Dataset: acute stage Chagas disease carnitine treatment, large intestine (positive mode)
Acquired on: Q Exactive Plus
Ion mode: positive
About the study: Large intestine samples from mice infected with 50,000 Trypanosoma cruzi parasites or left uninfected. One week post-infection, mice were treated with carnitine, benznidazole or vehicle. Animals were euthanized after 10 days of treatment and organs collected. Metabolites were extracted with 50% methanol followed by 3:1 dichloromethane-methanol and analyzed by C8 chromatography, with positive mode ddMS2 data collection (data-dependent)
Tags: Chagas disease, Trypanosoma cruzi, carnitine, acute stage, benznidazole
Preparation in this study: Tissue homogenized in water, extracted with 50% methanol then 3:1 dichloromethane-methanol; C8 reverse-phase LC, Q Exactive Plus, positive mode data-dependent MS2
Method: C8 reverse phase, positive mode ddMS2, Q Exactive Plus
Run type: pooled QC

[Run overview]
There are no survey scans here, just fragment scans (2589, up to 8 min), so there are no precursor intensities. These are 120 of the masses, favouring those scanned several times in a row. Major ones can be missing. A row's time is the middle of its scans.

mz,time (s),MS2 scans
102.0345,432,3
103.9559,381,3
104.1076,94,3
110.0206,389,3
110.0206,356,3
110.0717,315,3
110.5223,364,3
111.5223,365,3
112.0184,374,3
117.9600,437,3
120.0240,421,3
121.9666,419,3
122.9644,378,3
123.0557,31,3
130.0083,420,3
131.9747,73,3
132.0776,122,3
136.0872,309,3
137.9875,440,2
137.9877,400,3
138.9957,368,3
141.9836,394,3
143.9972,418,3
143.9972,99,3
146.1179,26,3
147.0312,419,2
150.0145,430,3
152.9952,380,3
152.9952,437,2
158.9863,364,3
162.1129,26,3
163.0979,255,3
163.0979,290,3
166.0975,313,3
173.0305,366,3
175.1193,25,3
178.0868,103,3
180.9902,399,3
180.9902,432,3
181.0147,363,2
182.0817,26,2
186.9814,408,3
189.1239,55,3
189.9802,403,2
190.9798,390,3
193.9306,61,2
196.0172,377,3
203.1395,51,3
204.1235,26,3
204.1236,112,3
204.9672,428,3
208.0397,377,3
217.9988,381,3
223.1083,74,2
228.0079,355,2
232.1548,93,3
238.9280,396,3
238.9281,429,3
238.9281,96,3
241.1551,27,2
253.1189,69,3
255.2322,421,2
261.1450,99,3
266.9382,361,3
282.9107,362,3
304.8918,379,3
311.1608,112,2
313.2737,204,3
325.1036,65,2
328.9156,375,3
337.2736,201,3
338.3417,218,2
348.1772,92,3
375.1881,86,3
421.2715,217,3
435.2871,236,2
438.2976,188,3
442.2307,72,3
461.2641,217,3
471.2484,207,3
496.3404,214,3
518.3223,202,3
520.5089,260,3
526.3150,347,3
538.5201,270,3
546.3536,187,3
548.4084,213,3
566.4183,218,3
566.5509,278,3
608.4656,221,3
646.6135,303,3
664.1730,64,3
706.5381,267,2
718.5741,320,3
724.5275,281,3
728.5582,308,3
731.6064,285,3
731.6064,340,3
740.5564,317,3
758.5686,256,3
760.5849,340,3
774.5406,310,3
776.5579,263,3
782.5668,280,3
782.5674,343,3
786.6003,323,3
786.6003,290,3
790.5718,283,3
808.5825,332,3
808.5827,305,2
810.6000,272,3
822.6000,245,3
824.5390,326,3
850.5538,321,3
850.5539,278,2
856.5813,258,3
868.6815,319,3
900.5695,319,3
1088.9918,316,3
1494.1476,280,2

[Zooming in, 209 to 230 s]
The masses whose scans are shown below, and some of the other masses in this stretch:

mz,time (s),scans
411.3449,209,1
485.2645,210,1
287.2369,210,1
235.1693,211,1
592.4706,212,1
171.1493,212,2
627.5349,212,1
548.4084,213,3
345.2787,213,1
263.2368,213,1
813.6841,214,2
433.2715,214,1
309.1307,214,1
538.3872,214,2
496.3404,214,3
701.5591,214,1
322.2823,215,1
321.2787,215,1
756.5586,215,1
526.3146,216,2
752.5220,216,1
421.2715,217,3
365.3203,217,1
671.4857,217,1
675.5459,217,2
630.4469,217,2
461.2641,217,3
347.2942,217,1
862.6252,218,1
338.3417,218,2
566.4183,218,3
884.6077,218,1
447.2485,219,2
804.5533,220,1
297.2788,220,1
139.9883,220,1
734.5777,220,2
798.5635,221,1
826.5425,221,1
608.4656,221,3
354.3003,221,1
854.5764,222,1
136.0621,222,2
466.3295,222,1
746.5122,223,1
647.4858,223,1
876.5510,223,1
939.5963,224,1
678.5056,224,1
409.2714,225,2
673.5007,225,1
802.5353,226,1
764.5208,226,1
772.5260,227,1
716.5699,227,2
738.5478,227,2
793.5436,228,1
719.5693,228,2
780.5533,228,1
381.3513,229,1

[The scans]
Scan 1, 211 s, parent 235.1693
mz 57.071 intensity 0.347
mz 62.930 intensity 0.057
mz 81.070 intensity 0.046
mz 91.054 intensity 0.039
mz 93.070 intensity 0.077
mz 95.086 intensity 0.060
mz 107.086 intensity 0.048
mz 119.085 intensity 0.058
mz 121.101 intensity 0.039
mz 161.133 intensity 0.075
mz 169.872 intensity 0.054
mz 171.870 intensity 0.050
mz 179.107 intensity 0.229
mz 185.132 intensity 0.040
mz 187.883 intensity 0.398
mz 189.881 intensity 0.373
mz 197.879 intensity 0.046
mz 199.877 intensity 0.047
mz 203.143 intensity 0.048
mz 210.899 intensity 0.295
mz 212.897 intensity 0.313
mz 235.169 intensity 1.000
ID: Ion C15H23O2+, likely [M+H]+ of C15H22O2; structure open.

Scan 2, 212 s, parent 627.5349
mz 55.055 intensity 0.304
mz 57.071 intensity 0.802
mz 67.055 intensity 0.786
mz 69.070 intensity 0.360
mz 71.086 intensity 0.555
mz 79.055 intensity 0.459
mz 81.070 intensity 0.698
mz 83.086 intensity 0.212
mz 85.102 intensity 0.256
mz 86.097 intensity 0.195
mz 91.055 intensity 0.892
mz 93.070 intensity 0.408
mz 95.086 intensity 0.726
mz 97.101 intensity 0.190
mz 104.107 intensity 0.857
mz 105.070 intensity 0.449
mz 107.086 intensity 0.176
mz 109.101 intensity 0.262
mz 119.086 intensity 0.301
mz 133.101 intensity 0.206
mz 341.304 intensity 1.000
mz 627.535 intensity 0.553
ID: Low-mass fragments fit 133.101 C10H13+, 119.086 C9H11+, 109.101 C8H13+, 107.086 C8H11+, 105.070 C8H9+, 104.107 C5H14NO+, 97.101 C7H13+, 95.086 C7H11+, 93.070 C7H9+, 91.055 C7H7+, 86.097 C5H12N+, 85.102 C6H13+, 83.086 C6H11+, 81.070 C6H9+, 79.055 C6H7+, 71.086 C5H11+, 69.070 C5H9+, 67.055 C5H7+, 57.071 C4H9+, 55.055 C4H7+.

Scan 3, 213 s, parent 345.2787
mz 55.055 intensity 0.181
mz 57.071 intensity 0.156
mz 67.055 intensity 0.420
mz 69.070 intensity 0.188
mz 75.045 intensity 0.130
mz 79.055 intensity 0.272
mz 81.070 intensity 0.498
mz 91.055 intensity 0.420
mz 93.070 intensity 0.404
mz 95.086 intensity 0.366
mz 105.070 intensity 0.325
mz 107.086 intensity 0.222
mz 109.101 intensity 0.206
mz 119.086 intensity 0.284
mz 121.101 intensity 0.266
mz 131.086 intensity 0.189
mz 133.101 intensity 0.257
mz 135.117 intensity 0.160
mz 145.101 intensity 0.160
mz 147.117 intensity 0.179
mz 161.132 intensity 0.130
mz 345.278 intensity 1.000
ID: Ion formula C23H37O2+; adduct and structure open.
Peak formulas, by exact mass:
- 345.278 C23H37O2+ (precursor)
- 161.132 C12H17+
- 147.117 C11H15+
- 145.101 C11H13+
- 135.117 C10H15+
- 133.101 C10H13+
- 131.086 C10H11+
- 121.101 C9H13+
- 119.086 C9H11+
- 109.101 C8H13+
- 107.086 C8H11+
- 105.070 C8H9+
- 95.086 C7H11+
- 93.070 C7H9+
- 91.055 C7H7+
- 81.070 C6H9+
- 79.055 C6H7+
- 75.045 C3H7O2+
- 69.070 C5H9+
- 67.055 C5H7+
- 57.071 C4H9+
- 55.055 C4H7+

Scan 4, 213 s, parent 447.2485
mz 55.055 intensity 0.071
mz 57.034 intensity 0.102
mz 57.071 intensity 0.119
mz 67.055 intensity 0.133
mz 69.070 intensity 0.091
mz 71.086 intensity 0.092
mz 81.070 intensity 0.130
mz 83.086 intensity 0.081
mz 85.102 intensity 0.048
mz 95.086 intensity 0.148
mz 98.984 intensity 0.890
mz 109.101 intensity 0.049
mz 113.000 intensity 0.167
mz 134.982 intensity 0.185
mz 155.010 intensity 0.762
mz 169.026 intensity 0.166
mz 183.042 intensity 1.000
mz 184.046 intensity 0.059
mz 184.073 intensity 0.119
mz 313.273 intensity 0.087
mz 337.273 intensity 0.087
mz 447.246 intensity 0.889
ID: Low-mass fragments fit 95.086 C7H11+, 83.086 C6H11+, 81.070 C6H9+, 71.086 C5H11+, 69.070 C5H9+, 67.055 C5H7+, 57.071 C4H9+, 57.034 C3H5O+, 55.055 C4H7+. Ranked ion formulas (unconfirmed): C20H41NaO7P+ 0.24.

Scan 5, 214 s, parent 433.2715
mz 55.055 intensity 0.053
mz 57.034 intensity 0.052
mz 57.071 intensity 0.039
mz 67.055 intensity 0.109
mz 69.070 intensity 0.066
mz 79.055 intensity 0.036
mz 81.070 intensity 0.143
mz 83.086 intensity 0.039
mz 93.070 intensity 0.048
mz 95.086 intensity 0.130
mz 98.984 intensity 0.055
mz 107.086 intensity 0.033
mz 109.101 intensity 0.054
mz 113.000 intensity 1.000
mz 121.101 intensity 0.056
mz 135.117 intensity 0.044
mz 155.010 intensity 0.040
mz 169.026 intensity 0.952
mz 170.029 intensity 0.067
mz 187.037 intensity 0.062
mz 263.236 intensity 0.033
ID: Ion C22H42O6P+, likely [M+H]+ of C22H41O6P; structure open.
Candidates, with the chance of each:
- 0.26 CCCCCCCCC=CCCCCCCCC(=O)OCC1COP(=O)(OC)O1 as [M+H]+
- 0.09 CCCCCC=CCC=CCCCCCCC=COCC(O)COP(=O)(O)OC as [M+H]+ (in silico)
- 0.03 CCCCCCCCC=CCCCCCCCC(=O)OCC(O)COP(=O)(O)OC as [M+H-H2O]+
- 0.62 something else
Peak formulas, by exact mass:
- 187.037 C4H12O6P+
- 169.026 C4H10O5P+
- 155.010 C3H8O5P+
- 135.117 C10H15+
- 121.101 C9H13+
- 113.000 CH6O4P+
- 109.101 C8H13+
- 98.984 H4O4P+
- 95.086 C7H11+
- 93.070 C7H9+
- 81.070 C6H9+
- 69.070 C5H9+
- 67.055 C5H7+
- 57.034 C3H5O+
- 55.055 C4H7+

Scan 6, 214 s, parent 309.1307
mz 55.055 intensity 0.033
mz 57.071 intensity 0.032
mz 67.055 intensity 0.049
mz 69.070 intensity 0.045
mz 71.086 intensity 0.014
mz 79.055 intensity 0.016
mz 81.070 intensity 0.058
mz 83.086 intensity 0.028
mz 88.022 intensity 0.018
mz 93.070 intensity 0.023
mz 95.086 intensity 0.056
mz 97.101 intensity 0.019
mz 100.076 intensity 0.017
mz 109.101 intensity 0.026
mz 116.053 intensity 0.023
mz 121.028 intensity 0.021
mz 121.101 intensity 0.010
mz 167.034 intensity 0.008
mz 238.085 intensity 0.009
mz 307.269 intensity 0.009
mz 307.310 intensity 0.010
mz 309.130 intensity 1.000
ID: Tentative composition C11H21N2O8+. This spectrum alone may not be enough to confirm it.
Candidates for C11H20N2O8 [M+H]+, with the chance of each:
- 0.30 NC(=O)CCC(NCC(=O)C(O)C(O)C(O)CO)C(=O)O
- 0.70 something else
Peak formulas, by exact mass:
- 309.130 C11H21N2O8+ (precursor)
- 167.034 C8H7O4+
- 121.101 C9H13+
- 121.028 C7H5O2+
- 109.101 C8H13+
- 100.076 C5H10NO+
- 97.101 C7H13+
- 95.086 C7H11+
- 93.070 C7H9+
- 83.086 C6H11+
- 81.070 C6H9+
- 79.055 C6H7+
- 71.086 C5H11+
- 69.070 C5H9+
- 67.055 C5H7+
- 57.071 C4H9+
- 55.055 C4H7+

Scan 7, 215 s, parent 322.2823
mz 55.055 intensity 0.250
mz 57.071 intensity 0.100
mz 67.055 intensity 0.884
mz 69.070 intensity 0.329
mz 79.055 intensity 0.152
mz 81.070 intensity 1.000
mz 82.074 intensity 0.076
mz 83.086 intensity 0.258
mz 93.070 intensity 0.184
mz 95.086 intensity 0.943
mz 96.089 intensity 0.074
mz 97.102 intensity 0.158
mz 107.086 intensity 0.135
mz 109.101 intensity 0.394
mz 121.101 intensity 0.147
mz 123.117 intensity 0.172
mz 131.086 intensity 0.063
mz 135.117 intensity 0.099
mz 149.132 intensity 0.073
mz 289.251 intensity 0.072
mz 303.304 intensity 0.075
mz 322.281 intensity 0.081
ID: Tentative composition C21H37O2+. The selected precursor is its M+1 isotope peak.

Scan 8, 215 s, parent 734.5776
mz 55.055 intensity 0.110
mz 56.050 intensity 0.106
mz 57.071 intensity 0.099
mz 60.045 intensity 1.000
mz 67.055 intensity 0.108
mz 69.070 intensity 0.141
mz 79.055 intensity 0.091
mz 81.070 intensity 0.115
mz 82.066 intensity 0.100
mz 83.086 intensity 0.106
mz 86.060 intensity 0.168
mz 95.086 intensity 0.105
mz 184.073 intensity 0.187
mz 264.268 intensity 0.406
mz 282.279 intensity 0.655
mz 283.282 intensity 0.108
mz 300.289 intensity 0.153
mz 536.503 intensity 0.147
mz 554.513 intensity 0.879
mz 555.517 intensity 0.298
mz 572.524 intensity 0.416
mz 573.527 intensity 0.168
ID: Ion C40H80NO10+, likely [M+H]+ of C40H79NO10; structure open.
Peak formulas, by exact mass:
- 572.524 C34H70NO5+
- 554.513 C34H68NO4+
- 536.503 C34H66NO3+
- 300.289 C18H38NO2+
- 282.279 C18H36NO+
- 264.268 C18H34N+
- 95.086 C7H11+
- 86.060 C4H8NO+
- 83.086 C6H11+
- 82.066 C5H8N+
- 81.070 C6H9+
- 79.055 C6H7+
- 69.070 C5H9+
- 67.055 C5H7+
- 60.045 C2H6NO+
- 57.071 C4H9+
- 56.050 C3H6N+
- 55.055 C4H7+

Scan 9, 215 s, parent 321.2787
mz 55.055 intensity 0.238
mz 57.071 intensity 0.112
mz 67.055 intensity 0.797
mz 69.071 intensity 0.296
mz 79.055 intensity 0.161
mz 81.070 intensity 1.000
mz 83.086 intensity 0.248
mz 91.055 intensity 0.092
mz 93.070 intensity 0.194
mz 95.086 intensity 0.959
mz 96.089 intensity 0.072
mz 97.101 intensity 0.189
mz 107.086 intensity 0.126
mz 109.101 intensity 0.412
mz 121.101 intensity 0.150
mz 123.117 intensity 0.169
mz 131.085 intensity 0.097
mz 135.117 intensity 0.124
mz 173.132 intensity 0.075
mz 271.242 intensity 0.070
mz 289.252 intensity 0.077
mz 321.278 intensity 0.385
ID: Tentatively the lipid FA 20:2;O methyl ester (C21H38O3, [M+H-H2O]+).
Peak formulas, by exact mass:
- 321.278 C21H37O2+ (precursor)
- 289.252 C20H33O+ loss of CH4O
- 271.242 C20H31+
- 173.132 C13H17+
- 135.117 C10H15+
- 131.085 C10H11+
- 123.117 C9H15+
- 121.101 C9H13+
- 109.101 C8H13+
- 107.086 C8H11+
- 97.101 C7H13+
- 95.086 C7H11+
- 93.070 C7H9+
- 91.055 C7H7+
- 83.086 C6H11+
- 81.070 C6H9+
- 79.055 C6H7+
- 69.071 C5H9+
- 67.055 C5H7+
- 57.071 C4H9+
- 55.055 C4H7+

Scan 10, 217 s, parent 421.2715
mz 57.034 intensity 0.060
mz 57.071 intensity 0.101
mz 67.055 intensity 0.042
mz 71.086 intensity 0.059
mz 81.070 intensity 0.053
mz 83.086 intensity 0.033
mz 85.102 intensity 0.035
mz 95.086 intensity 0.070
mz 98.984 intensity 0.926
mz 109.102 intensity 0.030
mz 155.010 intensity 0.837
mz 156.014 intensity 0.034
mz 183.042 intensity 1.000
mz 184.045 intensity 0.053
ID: Tentative composition C21H42O6P+.
Peak formulas, by exact mass:
- 183.042 C5H12O5P+
- 155.010 C3H8O5P+
- 98.984 H4O4P+
- 95.086 C7H11+
- 81.070 C6H9+
- 71.086 C5H11+
- 67.055 C5H7+
- 57.071 C4H9+
- 57.034 C3H5O+

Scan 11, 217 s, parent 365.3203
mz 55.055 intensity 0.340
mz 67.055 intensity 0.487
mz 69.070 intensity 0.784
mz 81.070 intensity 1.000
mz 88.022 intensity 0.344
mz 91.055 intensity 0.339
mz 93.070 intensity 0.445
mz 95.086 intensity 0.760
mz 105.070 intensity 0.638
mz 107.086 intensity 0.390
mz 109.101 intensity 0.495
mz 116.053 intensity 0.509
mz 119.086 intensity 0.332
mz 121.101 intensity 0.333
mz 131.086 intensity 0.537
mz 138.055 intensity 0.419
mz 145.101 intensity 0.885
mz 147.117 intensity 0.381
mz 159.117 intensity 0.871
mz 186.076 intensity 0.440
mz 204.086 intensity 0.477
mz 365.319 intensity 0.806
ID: Ion formula C27H41+; adduct and structure open. A better scan would help confirm this.
Candidates for C27H44O2 [M+H-2H2O]+, with the chance of each:
- 0.08 CC(C)=CCCC(C)C1CCC2C3C(O)C=C4CC(O)CCC4(C)C3CCC12C
- 0.03 cholesta-5,7-dien-3beta,25-diol, CC(CCCC(C)(C)O)C1CCC2C3=CC=C4CC(O)CCC4(C)C3CCC21C
- 0.89 something else
Peak formulas, by exact mass:
- 365.319 C27H41+ (precursor)
- 159.117 C12H15+
- 147.117 C11H15+
- 145.101 C11H13+
- 131.086 C10H11+
- 121.101 C9H13+
- 119.086 C9H11+
- 109.101 C8H13+
- 107.086 C8H11+
- 105.070 C8H9+
- 95.086 C7H11+
- 93.070 C7H9+
- 91.055 C7H7+
- 81.070 C6H9+
- 69.070 C5H9+
- 67.055 C5H7+
- 55.055 C4H7+

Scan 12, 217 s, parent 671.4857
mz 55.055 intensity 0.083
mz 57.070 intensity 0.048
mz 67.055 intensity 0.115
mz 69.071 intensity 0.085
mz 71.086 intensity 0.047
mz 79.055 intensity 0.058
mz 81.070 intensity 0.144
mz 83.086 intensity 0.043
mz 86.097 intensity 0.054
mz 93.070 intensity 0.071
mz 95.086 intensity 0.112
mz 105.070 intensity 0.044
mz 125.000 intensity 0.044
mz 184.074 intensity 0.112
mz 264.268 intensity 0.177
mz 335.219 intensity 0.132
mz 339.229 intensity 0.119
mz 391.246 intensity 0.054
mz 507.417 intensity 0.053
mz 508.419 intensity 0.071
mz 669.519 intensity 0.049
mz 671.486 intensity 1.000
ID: Low-mass fragments fit 105.070 C8H9+, 95.086 C7H11+, 93.070 C7H9+, 86.097 C5H12N+, 83.086 C6H11+, 81.070 C6H9+, 79.055 C6H7+, 71.086 C5H11+, 69.071 C5H9+, 67.055 C5H7+, 57.070 C4H9+, 55.055 C4H7+. Ranked ion formulas (unconfirmed): C36H67N2O9+ 0.17.

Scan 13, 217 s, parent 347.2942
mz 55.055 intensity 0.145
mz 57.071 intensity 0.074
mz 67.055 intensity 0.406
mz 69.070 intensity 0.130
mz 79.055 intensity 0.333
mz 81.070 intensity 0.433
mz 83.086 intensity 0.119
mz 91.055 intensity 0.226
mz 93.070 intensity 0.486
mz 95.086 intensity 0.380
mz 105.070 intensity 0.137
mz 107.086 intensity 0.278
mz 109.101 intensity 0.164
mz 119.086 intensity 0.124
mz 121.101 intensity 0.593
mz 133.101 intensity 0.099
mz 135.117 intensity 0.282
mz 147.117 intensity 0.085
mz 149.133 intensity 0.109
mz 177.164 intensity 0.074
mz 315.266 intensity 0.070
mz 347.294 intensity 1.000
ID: Probably FA 23:4, C23H38O2, as [M+H]+.
Peak formulas, by exact mass:
- 347.294 C23H39O2+ (precursor)
- 177.164 C13H21+
- 149.133 C11H17+
- 147.117 C11H15+
- 135.117 C10H15+
- 133.101 C10H13+
- 121.101 C9H13+
- 119.086 C9H11+
- 109.101 C8H13+
- 107.086 C8H11+
- 105.070 C8H9+
- 95.086 C7H11+
- 93.070 C7H9+
- 91.055 C7H7+
- 83.086 C6H11+
- 81.070 C6H9+
- 79.055 C6H7+
- 69.070 C5H9+
- 67.055 C5H7+
- 57.071 C4H9+
- 55.055 C4H7+

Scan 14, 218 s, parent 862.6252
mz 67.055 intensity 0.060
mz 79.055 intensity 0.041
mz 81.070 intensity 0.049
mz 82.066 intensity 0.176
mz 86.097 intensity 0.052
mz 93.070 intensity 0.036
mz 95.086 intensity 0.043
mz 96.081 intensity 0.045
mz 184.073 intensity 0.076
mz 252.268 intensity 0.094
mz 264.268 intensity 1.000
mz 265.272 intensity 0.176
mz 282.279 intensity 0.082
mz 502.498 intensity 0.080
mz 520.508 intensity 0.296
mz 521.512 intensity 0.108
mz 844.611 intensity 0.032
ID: Level 3: C46H87NO13 | [M+H]+ | Hex2Cer 18:1;O2/16:0 or isomer.
Peak formulas, by exact mass:
- 520.508 C34H66NO2+
- 502.498 C34H64NO+
- 282.279 C18H36NO+
- 264.268 C18H34N+
- 252.268 C17H34N+
- 95.086 C7H11+
- 93.070 C7H9+
- 82.066 C5H8N+

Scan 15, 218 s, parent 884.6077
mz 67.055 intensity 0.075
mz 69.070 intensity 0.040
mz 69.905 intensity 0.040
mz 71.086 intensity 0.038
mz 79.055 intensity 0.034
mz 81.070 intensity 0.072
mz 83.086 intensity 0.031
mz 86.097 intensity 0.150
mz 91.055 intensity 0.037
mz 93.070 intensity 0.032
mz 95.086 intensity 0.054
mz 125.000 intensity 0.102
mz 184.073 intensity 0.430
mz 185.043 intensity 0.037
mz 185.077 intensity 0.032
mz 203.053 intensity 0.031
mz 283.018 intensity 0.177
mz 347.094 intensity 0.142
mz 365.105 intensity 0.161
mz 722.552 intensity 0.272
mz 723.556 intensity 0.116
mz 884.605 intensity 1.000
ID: Appears at about the same time as scan 14, and the two masses fit one molecule, C46H87NO13, as [M+H]+ there and [M+Na]+ here. Going by this scan only: Low-mass fragments fit 95.086 C7H11+, 93.070 C7H9+, 91.055 C7H7+, 86.097 C5H12N+, 83.086 C6H11+, 81.070 C6H9+, 79.055 C6H7+, 71.086 C5H11+, 69.070 C5H9+, 67.055 C5H7+.

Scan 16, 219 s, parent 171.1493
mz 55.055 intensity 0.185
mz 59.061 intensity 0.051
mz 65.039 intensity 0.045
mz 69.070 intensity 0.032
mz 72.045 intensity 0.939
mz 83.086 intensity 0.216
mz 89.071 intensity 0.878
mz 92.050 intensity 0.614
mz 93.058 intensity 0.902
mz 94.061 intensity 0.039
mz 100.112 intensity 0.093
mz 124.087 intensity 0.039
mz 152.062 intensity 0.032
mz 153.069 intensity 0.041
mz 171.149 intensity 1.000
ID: Ion C9H19N2O+, likely [M+H]+ of C9H18N2O; structure open.
Candidates for C9H18N2O [M+H]+, with the chance of each:
- 0.32 3-Cyclohexyl-1,1-dimethylurea, CN(C)C(=O)NC1CCCCC1
- 0.68 something else
Peak formulas, by exact mass:
- 171.149 C9H19N2O+ (precursor)
- 100.112 C6H14N+ loss of C3H5NO
- 93.058 C6H7N+•
- 92.050 C6H6N+
- 89.071 C3H9N2O+ loss of C6H10
- 83.086 C6H11+ loss of C3H8N2O
- 72.045 C3H6NO+ loss of C6H13N
- 65.039 C5H5+
- 59.061 C2H7N2+
- 55.055 C4H7+

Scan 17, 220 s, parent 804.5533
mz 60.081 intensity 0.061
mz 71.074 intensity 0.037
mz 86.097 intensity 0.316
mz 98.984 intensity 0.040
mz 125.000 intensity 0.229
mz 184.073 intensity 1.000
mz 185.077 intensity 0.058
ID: [M+H]+ of PC 38:7, C46H78NO8P (rule-based lipid annotation).
Peak formulas, by exact mass:
- 184.073 C5H15NO4P+
- 125.000 C2H6O4P+
- 98.984 H4O4P+
- 86.097 C5H12N+
- 60.081 C3H10N+

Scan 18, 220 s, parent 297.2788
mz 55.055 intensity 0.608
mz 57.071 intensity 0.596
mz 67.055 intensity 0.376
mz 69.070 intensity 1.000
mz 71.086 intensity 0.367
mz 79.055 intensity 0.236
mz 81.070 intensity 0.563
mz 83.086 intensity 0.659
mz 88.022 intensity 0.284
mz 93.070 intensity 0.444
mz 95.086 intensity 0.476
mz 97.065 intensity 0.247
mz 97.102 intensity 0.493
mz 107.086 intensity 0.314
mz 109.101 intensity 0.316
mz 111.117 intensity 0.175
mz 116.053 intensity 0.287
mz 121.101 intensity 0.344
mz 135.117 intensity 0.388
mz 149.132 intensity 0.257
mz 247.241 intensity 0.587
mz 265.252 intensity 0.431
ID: Tentatively the lipid FA 18:1 methyl ester (C19H36O2, [M+H]+).
Peak formulas, by exact mass:
- 265.252 C18H33O+ loss of CH4O
- 247.241 C18H31+
- 149.132 C11H17+
- 135.117 C10H15+
- 121.101 C9H13+
- 111.117 C8H15+
- 109.101 C8H13+
- 107.086 C8H11+
- 97.102 C7H13+
- 97.065 C6H9O+
- 95.086 C7H11+
- 93.070 C7H9+
- 83.086 C6H11+
- 81.070 C6H9+
- 79.055 C6H7+
- 71.086 C5H11+
- 69.070 C5H9+
- 67.055 C5H7+
- 57.071 C4H9+
- 55.055 C4H7+

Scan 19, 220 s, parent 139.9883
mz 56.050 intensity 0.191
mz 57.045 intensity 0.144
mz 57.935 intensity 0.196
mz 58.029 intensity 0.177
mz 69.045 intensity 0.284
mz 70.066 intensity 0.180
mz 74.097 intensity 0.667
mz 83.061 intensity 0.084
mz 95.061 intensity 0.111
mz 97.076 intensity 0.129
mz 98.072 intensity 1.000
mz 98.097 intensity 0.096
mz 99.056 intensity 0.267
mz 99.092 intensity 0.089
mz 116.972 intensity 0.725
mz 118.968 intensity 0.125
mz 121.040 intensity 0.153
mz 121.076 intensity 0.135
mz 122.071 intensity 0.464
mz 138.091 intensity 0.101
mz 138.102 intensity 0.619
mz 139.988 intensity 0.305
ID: Reads as inorganic or metal-containing ion. A better scan would help confirm this.

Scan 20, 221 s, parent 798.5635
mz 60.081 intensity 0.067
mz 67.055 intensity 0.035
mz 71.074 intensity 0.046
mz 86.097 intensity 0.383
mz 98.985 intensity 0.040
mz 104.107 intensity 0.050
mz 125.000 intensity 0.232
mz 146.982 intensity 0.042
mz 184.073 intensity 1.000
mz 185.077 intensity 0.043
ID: Tentative composition C44H81NO9P+. Another ion of the same compound would help confirm this.
Peak formulas, by exact mass:
- 184.073 C5H15NO4P+
- 125.000 C2H6O4P+
- 104.107 C5H14NO+
- 98.985 H4O4P+
- 86.097 C5H12N+
- 60.081 C3H10N+

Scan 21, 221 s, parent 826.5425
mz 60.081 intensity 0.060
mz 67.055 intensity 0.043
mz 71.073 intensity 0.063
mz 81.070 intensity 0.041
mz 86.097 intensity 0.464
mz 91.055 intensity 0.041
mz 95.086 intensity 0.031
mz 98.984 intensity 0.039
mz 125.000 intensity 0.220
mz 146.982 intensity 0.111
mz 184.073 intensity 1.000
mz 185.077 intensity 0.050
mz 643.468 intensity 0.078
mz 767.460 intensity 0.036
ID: Low-mass fragments fit 86.097 C5H12N+, 60.081 C3H10N+.

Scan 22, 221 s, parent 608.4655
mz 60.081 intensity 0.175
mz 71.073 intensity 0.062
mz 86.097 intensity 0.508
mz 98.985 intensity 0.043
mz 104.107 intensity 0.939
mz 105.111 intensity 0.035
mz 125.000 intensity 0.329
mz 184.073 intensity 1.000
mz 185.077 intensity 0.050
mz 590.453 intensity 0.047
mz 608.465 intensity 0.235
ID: Lipid: LPC 24:0 (C32H66NO7P, [M+H]+). Branching and the place of the chain on the backbone are not determined.
Peak formulas, by exact mass:
- 608.465 C32H67NO7P+ (precursor)
- 590.453 C32H65NO6P+ loss of H2O
- 184.073 C5H15NO4P+
- 125.000 C2H6O4P+
- 104.107 C5H14NO+
- 98.985 H4O4P+
- 86.097 C5H12N+
- 60.081 C3H10N+

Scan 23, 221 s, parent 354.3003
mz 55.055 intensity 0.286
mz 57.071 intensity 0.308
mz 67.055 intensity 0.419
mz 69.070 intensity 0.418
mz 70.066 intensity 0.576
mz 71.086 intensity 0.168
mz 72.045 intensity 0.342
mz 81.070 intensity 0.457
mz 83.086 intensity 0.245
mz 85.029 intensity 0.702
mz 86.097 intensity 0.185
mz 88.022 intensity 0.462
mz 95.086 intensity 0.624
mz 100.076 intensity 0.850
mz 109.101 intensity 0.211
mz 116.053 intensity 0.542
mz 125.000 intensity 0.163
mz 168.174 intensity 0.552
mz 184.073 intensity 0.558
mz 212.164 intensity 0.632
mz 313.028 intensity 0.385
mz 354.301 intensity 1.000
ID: C21H40NO3+ fits the precursor's mass; [M+H]+ of C21H39NO3. Structure not assigned.
Peak formulas, by exact mass:
- 354.301 C21H40NO3+ (precursor)
- 212.164 C12H22NO2+
- 168.174 C11H22N+
- 109.101 C8H13+
- 100.076 C5H10NO+
- 95.086 C7H11+
- 86.097 C5H12N+
- 85.029 C4H5O2+
- 83.086 C6H11+
- 81.070 C6H9+
- 72.045 C3H6NO+
- 71.086 C5H11+
- 70.066 C4H8N+
- 69.070 C5H9+
- 67.055 C5H7+
- 57.071 C4H9+
- 55.055 C4H7+

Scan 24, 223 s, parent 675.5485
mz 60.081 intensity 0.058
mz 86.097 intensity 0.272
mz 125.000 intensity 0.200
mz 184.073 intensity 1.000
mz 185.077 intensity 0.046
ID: Lipid SM 32:1;O2 (C37H75N2O6P, [M+H]+); chains and positions are not fixed.
Peak formulas, by exact mass:
- 184.073 C5H15NO4P+
- 125.000 C2H6O4P+
- 86.097 C5H12N+
- 60.081 C3H10N+

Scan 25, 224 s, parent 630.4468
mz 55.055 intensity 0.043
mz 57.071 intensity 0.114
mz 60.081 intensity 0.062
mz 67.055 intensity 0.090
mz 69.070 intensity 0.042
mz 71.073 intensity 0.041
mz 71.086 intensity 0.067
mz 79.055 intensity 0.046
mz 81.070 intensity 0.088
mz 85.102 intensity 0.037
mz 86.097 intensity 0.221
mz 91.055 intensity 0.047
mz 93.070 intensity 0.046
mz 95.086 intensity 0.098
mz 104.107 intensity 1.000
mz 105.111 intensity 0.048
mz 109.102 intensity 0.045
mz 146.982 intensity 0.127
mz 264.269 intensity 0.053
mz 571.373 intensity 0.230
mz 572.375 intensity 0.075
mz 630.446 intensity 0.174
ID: Elutes with scan 22, and together they fit one molecule, C32H66NO7P, as [M+H]+ there and [M+Na]+ here. Tentatively the lipid LPC 24:0 (C32H66NO7P, [M+Na]+).
Peak formulas, by exact mass:
- 630.446 C32H66NNaO7P+ (precursor)
- 571.373 C29H57NaO7P+ loss of C3H9N
- 264.269 C18H34N+
- 146.982 C2H5NaO4P+
- 109.102 C8H13+
- 104.107 C5H14NO+
- 95.086 C7H11+
- 93.070 C7H9+
- 91.055 C7H7+
- 86.097 C5H12N+
- 81.070 C6H9+
- 79.055 C6H7+
- 71.086 C5H11+
- 69.070 C5H9+
- 67.055 C5H7+
- 60.081 C3H10N+
- 57.071 C4H9+
- 55.055 C4H7+

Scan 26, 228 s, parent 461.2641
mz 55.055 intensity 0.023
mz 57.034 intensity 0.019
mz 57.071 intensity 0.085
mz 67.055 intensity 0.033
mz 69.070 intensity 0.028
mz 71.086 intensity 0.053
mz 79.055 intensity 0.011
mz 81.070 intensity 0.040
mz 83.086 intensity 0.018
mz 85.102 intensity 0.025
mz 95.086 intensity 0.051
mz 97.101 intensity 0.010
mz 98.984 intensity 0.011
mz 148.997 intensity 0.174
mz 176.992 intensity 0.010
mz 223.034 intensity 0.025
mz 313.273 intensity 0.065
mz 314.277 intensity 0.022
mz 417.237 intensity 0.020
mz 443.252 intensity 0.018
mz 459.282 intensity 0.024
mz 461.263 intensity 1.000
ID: Ion C21H43NaO7P+, likely [M+Na]+ of C21H43O7P; structure open. Likely class: Glycerophospholipids.
Candidates for C21H43O7P [M+Na]+, with the chance of each:
- 0.47 CCCCCCCCCCCCCCCC(=O)OCC(O)COP(=O)(O)OCC
- 0.22 CCCCCCCCCCCCCCCC(=O)OCC(O)COP(=O)(OC)OC
- 0.31 something else
Peak formulas, by exact mass:
- 461.263 C21H43NaO7P+ (precursor)
- 417.237 C19H39NaO6P+ loss of C2H4O
- 313.273 C19H37O3+
- 223.034 C5H13NaO6P+
- 176.992 C3H7NaO5P+
- 148.997 C2H7NaO4P+
- 97.101 C7H13+
- 95.086 C7H11+
- 85.102 C6H13+
- 83.086 C6H11+
- 81.070 C6H9+
- 79.055 C6H7+
- 71.086 C5H11+
- 69.070 C5H9+
- 67.055 C5H7+
- 57.071 C4H9+
- 57.034 C3H5O+
- 55.055 C4H7+

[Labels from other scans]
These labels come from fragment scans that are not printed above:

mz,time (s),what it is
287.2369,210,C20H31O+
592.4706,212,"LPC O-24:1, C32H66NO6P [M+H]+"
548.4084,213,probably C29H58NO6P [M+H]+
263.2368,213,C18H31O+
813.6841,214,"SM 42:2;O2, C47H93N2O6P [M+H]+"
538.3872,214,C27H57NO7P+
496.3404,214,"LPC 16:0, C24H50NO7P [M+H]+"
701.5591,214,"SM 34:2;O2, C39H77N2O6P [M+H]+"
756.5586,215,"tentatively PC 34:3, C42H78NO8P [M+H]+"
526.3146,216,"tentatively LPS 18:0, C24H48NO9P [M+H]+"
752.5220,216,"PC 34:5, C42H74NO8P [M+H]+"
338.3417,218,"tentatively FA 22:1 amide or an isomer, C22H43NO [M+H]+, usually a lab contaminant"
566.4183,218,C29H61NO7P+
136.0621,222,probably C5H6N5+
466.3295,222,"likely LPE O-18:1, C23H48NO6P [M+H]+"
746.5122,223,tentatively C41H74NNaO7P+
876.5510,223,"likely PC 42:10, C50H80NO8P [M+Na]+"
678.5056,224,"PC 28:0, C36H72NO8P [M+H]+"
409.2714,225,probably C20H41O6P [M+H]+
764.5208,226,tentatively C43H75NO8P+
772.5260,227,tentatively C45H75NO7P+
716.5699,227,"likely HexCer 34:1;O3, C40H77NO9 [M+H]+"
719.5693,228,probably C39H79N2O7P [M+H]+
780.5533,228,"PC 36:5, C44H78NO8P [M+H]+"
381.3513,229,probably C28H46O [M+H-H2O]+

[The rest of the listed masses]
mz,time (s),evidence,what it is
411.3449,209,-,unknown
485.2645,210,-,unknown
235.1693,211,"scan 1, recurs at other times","probably C15H22O2 [M+H]+ (perhaps background, or a peak's tail)"
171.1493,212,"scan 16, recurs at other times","probably C9H18N2O [M+H]+ (perhaps background, or a peak's tail)"
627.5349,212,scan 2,unknown
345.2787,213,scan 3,C23H37O2+
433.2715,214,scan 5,probably C22H41O6P [M+H]+
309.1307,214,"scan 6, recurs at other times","tentatively C11H21N2O8+ (perhaps background, or a peak's tail)"
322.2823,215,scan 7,perhaps an isotope peak of C21H37O2+
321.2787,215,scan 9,"tentatively FA 20:2;O methyl ester, C21H38O3 [M+H-H2O]+"
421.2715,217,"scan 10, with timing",probably [M+H-H2O]+ of the molecule that gives 461.2641 (C21H43O7P)
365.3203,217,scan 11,probably C27H41+
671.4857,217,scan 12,unknown
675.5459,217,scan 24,"SM 32:1;O2, C37H75N2O6P [M+H]+"
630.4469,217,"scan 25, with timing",probably [M+Na]+ of the molecule that gives 608.4656 (LPC 24:0)
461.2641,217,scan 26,probably C21H43O7P [M+Na]+
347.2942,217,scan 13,"likely FA 23:4, C23H38O2 [M+H]+"
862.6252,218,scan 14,"tentatively Hex2Cer 18:1;O2/16:0 or an isomer, C46H87NO13 [M+H]+"
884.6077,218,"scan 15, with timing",probably [M+Na]+ of the molecule that gives 862.6252 (tentatively Hex2Cer 18:1;O2/16:0 or an isomer)
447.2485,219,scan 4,unknown
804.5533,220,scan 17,"PC 38:7, C46H78NO8P [M+H]+"
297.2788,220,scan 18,"tentatively FA 18:1 methyl ester, C19H36O2 [M+H]+"
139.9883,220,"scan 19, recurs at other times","probably an inorganic or metal-containing ion (perhaps background, or a peak's tail)"
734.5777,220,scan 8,probably C40H79NO10 [M+H]+
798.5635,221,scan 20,tentatively C44H81NO9P+
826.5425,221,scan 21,unknown
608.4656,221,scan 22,"LPC 24:0, C32H66NO7P [M+H]+"
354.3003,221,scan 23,probably C21H39NO3 [M+H]+
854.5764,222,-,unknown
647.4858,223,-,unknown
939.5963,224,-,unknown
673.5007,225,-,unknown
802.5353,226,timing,probably [M+Na]+ of the molecule that gives 780.5533 (PC 36:5)
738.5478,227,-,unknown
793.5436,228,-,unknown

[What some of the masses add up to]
- At 217 s, 2 masses probably come from one molecule, C21H43O7P: 461.2641 [M+Na]+ and 421.2715 [M+H-H2O]+.
- At 218 s, 2 masses probably come from one molecule, tentatively Hex2Cer 18:1;O2/16:0 or an isomer (C46H87NO13): 862.6252 [M+H]+ and 884.6077 [M+Na]+.
- At 221 s, 2 masses probably come from one molecule, LPC 24:0 (C32H66NO7P): 608.4656 [M+H]+ and 630.4469 [M+Na]+.
- At 228 s, 2 masses probably come from one molecule, PC 36:5 (C44H78NO8P): 780.5533 [M+H]+ and 802.5353 [M+Na]+.